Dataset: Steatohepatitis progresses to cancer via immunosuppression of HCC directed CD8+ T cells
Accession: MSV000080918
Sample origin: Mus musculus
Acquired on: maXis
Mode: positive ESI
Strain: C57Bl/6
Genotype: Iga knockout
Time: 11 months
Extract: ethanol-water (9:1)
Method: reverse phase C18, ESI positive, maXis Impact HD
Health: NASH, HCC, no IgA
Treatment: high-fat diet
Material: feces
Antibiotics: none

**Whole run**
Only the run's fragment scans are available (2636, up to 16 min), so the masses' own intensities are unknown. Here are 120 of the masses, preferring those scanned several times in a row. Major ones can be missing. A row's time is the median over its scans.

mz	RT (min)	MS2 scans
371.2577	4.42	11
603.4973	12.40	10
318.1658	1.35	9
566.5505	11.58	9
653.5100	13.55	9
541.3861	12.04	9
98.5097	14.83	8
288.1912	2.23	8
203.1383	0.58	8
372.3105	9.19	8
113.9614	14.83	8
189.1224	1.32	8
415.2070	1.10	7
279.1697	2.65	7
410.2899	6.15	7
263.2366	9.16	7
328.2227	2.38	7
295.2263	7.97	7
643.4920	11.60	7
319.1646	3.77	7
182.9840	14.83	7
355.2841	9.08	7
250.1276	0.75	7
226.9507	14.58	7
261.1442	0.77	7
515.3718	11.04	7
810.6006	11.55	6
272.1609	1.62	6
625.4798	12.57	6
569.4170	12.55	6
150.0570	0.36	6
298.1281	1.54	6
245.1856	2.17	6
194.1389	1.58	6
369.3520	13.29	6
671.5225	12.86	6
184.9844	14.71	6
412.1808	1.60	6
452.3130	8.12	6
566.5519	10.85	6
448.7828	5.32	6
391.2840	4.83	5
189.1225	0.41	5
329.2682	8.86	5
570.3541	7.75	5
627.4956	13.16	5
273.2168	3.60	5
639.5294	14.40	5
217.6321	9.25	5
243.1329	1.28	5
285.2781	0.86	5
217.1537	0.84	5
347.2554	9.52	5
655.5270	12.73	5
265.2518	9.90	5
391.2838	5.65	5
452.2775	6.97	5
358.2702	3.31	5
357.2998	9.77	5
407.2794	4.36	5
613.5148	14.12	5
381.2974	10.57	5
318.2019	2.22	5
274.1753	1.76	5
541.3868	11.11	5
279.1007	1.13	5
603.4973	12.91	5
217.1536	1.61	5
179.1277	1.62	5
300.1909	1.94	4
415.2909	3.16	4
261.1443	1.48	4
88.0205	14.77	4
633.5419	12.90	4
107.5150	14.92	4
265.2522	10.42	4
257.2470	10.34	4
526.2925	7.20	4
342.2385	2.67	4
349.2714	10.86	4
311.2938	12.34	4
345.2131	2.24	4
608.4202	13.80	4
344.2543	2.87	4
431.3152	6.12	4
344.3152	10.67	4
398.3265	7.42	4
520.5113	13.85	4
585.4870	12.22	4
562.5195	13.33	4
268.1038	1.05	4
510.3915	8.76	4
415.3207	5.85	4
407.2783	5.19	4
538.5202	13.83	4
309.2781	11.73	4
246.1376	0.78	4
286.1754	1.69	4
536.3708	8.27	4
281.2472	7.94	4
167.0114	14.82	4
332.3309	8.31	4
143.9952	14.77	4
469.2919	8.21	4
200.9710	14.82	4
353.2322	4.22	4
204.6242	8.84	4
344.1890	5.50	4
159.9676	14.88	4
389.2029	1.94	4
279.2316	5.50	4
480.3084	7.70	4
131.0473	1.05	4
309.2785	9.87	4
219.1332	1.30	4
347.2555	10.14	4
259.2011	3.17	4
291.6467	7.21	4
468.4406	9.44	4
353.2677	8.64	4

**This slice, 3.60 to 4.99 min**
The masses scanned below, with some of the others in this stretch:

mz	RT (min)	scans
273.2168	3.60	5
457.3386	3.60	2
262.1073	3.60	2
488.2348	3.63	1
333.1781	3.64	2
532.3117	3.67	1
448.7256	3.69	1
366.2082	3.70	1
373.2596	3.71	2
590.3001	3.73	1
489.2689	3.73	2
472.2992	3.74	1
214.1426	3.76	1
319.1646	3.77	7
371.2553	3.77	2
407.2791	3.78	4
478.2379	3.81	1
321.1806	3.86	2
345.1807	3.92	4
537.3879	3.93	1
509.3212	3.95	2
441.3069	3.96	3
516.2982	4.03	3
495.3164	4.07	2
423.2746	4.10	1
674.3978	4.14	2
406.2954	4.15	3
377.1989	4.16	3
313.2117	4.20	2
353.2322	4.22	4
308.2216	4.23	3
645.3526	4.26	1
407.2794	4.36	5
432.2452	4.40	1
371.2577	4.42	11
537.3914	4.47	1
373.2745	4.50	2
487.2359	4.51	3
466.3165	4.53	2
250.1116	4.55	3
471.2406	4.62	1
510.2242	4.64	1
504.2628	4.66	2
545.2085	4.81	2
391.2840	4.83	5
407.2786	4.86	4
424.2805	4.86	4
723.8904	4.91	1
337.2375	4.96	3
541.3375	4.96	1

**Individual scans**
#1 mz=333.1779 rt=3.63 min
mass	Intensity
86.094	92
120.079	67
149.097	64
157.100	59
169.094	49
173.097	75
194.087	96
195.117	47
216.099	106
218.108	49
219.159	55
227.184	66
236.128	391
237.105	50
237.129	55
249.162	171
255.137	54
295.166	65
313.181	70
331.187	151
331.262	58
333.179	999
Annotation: Best ion formula, uncertain: C16H26N2NaO4+.

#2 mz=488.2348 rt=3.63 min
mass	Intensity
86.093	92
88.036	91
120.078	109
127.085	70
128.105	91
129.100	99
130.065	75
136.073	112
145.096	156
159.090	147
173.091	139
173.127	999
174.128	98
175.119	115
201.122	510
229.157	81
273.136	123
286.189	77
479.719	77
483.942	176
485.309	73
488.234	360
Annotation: By mass alone: 159.090 C10H11N2+, 145.096 C6H13N2O2+, 130.065 C9H8N+.

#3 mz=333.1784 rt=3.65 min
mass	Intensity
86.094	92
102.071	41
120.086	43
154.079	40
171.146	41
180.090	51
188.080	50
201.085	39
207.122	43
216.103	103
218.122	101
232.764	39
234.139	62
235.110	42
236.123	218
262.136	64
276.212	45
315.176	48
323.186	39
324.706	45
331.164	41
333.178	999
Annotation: Best ion formula, uncertain: C16H26N2NaO4+. This scan alone may not settle the call.

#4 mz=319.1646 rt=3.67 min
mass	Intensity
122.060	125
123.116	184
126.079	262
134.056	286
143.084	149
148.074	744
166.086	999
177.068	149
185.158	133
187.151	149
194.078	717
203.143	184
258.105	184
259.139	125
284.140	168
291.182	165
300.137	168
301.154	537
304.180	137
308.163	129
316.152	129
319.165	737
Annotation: C17H23N2O4+; most likely C17H22N2O4 as [M+H]+. No structure assigned.

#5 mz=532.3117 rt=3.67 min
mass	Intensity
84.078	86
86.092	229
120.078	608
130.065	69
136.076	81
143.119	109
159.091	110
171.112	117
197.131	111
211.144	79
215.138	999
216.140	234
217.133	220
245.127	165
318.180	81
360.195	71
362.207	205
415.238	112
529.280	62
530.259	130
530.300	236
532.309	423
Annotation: Best ion formula, uncertain: C27H42N5O6+.
Peak formulas, by exact mass:
  532.309 = C27H42N5O6+ precursor
  362.207 = C19H28N3O4+
  360.195 = C24H26NO2+
  318.180 = C17H24N3O3+
  245.127 = C14H17N2O2+
  217.133 = C13H17N2O+
  215.138 = C10H19N2O3+
  211.144 = C11H19N2O2+
  197.131 = C15H17+
  171.112 = C8H15N2O2+
  159.091 = C10H11N2+
  130.065 = C9H8N+

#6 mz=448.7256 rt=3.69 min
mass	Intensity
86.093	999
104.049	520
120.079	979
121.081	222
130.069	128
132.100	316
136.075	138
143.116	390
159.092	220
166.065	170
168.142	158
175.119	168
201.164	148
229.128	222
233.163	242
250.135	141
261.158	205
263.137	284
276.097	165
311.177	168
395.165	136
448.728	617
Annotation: By mass alone: 136.075 C8H10NO+, 104.049 C7H6N+.

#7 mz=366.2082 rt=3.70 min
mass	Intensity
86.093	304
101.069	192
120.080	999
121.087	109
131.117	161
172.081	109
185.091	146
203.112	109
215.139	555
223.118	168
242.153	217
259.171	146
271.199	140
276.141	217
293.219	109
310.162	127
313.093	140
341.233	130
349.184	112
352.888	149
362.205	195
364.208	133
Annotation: By mass alone: 120.080 C8H10N+.

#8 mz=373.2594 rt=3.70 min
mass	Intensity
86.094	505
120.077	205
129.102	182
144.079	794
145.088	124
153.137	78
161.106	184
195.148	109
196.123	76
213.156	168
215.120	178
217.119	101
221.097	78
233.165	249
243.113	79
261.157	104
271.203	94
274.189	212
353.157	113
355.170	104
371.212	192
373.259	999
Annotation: C21H33N4O2+; most likely C21H32N4O2 as [M+H]+. No structure assigned. Likely class: Carboxylic acids and derivatives. This scan alone may not settle the call.
Peak formulas, by exact mass:
  373.259 = C21H33N4O2+ precursor
  274.189 = C16H24N3O+
  261.157 = C15H21N2O2+
  243.113 = C14H15N2O2+
  233.165 = C14H21N2O+
  217.119 = C12H15N3O+•
  195.148 = C11H19N2O+
  161.106 = C10H13N2+
  153.137 = C9H17N2+
  145.088 = C10H11N+•
  144.079 = C10H10N+
  129.102 = C6H13N2O+

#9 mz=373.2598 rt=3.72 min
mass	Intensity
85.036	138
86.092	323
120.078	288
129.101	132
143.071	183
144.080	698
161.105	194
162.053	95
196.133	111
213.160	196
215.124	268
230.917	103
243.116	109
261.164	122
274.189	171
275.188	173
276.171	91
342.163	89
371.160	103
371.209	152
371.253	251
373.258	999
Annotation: The ion is C21H33N4O2+. This scan alone may not settle the call.

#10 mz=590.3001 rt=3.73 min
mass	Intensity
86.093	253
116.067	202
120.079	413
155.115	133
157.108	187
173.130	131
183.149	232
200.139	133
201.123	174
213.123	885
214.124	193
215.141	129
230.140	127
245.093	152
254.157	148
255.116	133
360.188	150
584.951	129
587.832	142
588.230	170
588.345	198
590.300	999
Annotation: C29H44N5O6S+; most likely C29H43N5O6S as [M+H]+. No structure assigned. This scan alone may not settle the call.
Peak formulas, by exact mass:
  590.300 = C29H44N5O6S+ precursor
  215.141 = C15H19O+
  213.123 = C10H17N2O3+
  201.123 = C9H17N2O3+
  200.139 = C9H18N3O2+
  183.149 = C10H19N2O+
  157.108 = C6H13N4O+
Candidates for C29H43N5O6S [M+H]+, with the chance of each:
  0.16 CSCCC(NC(=O)C(N)C(C)C)C(=O)NC(Cc1ccccc1)C(=O)N1CCCC1C(=O)N1CCCC1C(=O)O (in silico)
  0.84 something else

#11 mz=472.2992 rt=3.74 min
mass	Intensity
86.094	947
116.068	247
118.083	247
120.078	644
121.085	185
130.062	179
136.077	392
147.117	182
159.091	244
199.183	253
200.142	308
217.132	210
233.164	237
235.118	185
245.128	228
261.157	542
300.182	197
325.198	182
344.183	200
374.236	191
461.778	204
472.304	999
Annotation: By mass alone: 159.091 C10H11N2+, 147.117 C11H15+, 121.085 C5H13O3+.

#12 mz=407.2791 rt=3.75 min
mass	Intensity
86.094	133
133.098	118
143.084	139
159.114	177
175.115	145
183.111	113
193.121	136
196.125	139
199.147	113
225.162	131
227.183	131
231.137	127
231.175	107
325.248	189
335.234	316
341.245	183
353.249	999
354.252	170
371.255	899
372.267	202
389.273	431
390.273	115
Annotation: The ion is C24H39O5+.

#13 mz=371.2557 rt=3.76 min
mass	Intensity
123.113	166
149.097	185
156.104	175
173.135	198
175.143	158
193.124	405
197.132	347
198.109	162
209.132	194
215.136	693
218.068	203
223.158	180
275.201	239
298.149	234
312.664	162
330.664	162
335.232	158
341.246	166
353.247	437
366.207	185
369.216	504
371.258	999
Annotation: Best ion formula, uncertain: C24H35O3+. This scan alone may not settle the call. Some main peaks are unassigned, so the spectrum may be mixed.

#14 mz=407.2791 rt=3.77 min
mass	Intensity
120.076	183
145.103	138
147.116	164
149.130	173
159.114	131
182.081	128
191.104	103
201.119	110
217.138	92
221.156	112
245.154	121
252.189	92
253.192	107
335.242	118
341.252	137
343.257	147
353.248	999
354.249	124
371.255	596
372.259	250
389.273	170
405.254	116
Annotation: The ion is C24H39O5+.

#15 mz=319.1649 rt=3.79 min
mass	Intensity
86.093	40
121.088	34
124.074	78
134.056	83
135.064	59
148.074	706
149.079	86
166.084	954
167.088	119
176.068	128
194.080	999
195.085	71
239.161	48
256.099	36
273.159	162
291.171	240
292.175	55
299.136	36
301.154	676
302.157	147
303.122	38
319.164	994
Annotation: The ion is C17H23N2O4+. This scan alone may not settle the call.

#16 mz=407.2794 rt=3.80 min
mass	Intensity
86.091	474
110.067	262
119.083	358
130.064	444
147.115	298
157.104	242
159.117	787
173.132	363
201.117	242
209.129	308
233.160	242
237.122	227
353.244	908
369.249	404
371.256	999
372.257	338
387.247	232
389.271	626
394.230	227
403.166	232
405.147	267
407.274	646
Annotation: Precursor loses 2 H2O to 371.256. By mass alone: 173.132 C13H17+, 159.117 C12H15+, 130.064 C9H8N+.

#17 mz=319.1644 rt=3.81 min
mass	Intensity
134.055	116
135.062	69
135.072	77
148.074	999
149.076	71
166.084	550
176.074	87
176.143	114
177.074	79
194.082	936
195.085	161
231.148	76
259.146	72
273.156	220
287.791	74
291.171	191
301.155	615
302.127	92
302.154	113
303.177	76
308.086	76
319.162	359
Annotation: C17H23N2O4+; most likely C17H22N2O4 as [M+H]+. No structure assigned. This scan alone may not settle the call.
Peak formulas, by exact mass:
  319.162 = C17H23N2O4+ precursor
  301.155 = C17H21N2O3+
  291.171 = C16H23N2O3+
  231.148 = C14H19N2O+
  194.082 = C10H12NO3+
  176.143 = C12H18N+
  148.074 = C9H10NO+
Candidates for C17H22N2O4 [M+H]+, with the chance of each:
  0.17 CCc1c(Cc2[nH]c(C(=O)O)c(C)c2CC)[nH]c(C(=O)O)c1C
  0.83 something else

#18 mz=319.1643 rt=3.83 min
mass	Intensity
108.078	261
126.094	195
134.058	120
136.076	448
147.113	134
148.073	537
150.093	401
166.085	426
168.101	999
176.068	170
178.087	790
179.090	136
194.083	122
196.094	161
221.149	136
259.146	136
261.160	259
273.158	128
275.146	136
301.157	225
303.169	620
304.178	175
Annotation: C17H23N2O4+; most likely C17H22N2O4 as [M+H]+. No structure assigned.

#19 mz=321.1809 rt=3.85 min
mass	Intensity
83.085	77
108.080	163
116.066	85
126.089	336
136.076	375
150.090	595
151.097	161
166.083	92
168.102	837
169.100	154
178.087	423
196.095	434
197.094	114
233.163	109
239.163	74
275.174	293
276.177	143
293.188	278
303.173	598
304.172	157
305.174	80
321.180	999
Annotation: C17H25N2O4+; most likely C17H24N2O4 as [M+H]+. No structure assigned.
Peak formulas, by exact mass:
  321.180 = C17H25N2O4+ precursor
  275.174 = C16H23N2O2+
  239.163 = C14H23O3+
  233.163 = C14H21N2O+
  197.094 = C14H13O+
  196.095 = C10H14NO3+
  169.100 = C13H13+
  168.102 = C9H14NO2+
  151.097 = C9H13NO+•
  150.090 = C9H12NO+
  136.076 = C8H10NO+
  108.080 = C7H10N+
  83.085 = C6H11+

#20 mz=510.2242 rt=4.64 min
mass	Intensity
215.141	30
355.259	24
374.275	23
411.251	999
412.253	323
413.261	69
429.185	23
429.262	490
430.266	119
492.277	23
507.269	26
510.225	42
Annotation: Best ion formula, uncertain: C24H38NaO8S+. What was isolated is the M+1 isotope of that ion.

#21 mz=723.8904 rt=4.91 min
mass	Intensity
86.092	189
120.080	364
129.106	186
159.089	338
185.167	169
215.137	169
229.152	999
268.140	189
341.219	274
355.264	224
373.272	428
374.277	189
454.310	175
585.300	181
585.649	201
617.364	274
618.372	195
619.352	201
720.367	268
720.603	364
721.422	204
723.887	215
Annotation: By mass alone: 120.080 C8H10N+.

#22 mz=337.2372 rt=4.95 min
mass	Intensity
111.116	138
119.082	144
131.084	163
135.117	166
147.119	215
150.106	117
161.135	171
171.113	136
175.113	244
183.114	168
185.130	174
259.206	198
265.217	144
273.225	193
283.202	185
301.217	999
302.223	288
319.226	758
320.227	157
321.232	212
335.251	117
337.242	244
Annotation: The ion is C20H33O4+.
Peak formulas, by exact mass:
  319.226 = C20H31O3+
  302.223 = C20H30O2+•
  301.217 = C20H29O2+
  265.217 = C17H29O2+
  259.206 = C18H27O+
  135.117 = C10H15+
  131.084 = C10H11+
  111.116 = C8H15+
Candidates for C20H32O4 [M+H]+, with the chance of each:
  0.07 PGB1, CCCCCC(O)C=CC1=C(CCCCCCC(=O)O)C(=O)CC1
  0.04 Prostaglandin F2-alpha 1,11-lactone, CCCCCC(O)C=CC1C2CC(O)C1CC=CCCCC(=O)O2
  0.89 something else

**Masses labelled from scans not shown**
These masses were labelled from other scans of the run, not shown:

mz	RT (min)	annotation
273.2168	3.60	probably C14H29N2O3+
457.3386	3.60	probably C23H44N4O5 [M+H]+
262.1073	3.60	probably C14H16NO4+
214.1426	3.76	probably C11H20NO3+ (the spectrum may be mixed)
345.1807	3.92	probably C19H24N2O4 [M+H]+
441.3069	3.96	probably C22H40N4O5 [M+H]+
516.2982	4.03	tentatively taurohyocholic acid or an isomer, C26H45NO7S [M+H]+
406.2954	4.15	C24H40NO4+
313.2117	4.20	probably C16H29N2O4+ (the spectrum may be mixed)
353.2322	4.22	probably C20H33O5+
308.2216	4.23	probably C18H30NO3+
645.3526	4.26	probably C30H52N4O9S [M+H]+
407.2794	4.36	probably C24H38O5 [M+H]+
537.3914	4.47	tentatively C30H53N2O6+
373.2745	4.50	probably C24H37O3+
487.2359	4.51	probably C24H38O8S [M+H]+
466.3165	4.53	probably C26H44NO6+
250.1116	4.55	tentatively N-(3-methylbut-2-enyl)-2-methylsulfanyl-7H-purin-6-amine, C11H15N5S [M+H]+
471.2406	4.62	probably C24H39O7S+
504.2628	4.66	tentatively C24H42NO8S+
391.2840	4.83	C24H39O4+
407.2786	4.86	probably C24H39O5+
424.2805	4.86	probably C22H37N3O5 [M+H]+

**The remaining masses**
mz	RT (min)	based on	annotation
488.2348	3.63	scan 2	no label
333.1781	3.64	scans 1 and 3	tentatively C16H26N2NaO4+
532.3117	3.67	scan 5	tentatively C27H42N5O6+
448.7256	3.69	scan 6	no label
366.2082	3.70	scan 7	no label
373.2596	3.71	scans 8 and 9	probably C21H32N4O2 [M+H]+
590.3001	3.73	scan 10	probably C29H43N5O6S [M+H]+
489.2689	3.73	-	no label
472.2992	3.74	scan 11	no label
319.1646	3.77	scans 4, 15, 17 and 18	probably C17H22N2O4 [M+H]+
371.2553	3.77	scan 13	tentatively C24H35O3+ (the spectrum may be mixed)
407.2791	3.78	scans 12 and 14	probably C24H39O5+
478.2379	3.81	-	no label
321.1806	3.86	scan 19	probably C17H24N2O4 [M+H]+
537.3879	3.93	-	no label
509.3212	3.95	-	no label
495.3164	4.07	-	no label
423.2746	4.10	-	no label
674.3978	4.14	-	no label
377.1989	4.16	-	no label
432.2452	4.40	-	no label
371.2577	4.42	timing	probably [M+H-2H2O]+ of the molecule that gives 407.2794 (C24H38O5)
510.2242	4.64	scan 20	perhaps an isotope peak of C24H38NaO8S+
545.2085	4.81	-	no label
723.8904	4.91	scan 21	no label
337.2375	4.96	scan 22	C20H33O4+
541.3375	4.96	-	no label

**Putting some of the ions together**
- At 4.36 min, 2 masses probably come from one molecule, C24H38O5: 407.2794 [M+H]+ and 371.2577 [M+H-2H2O]+.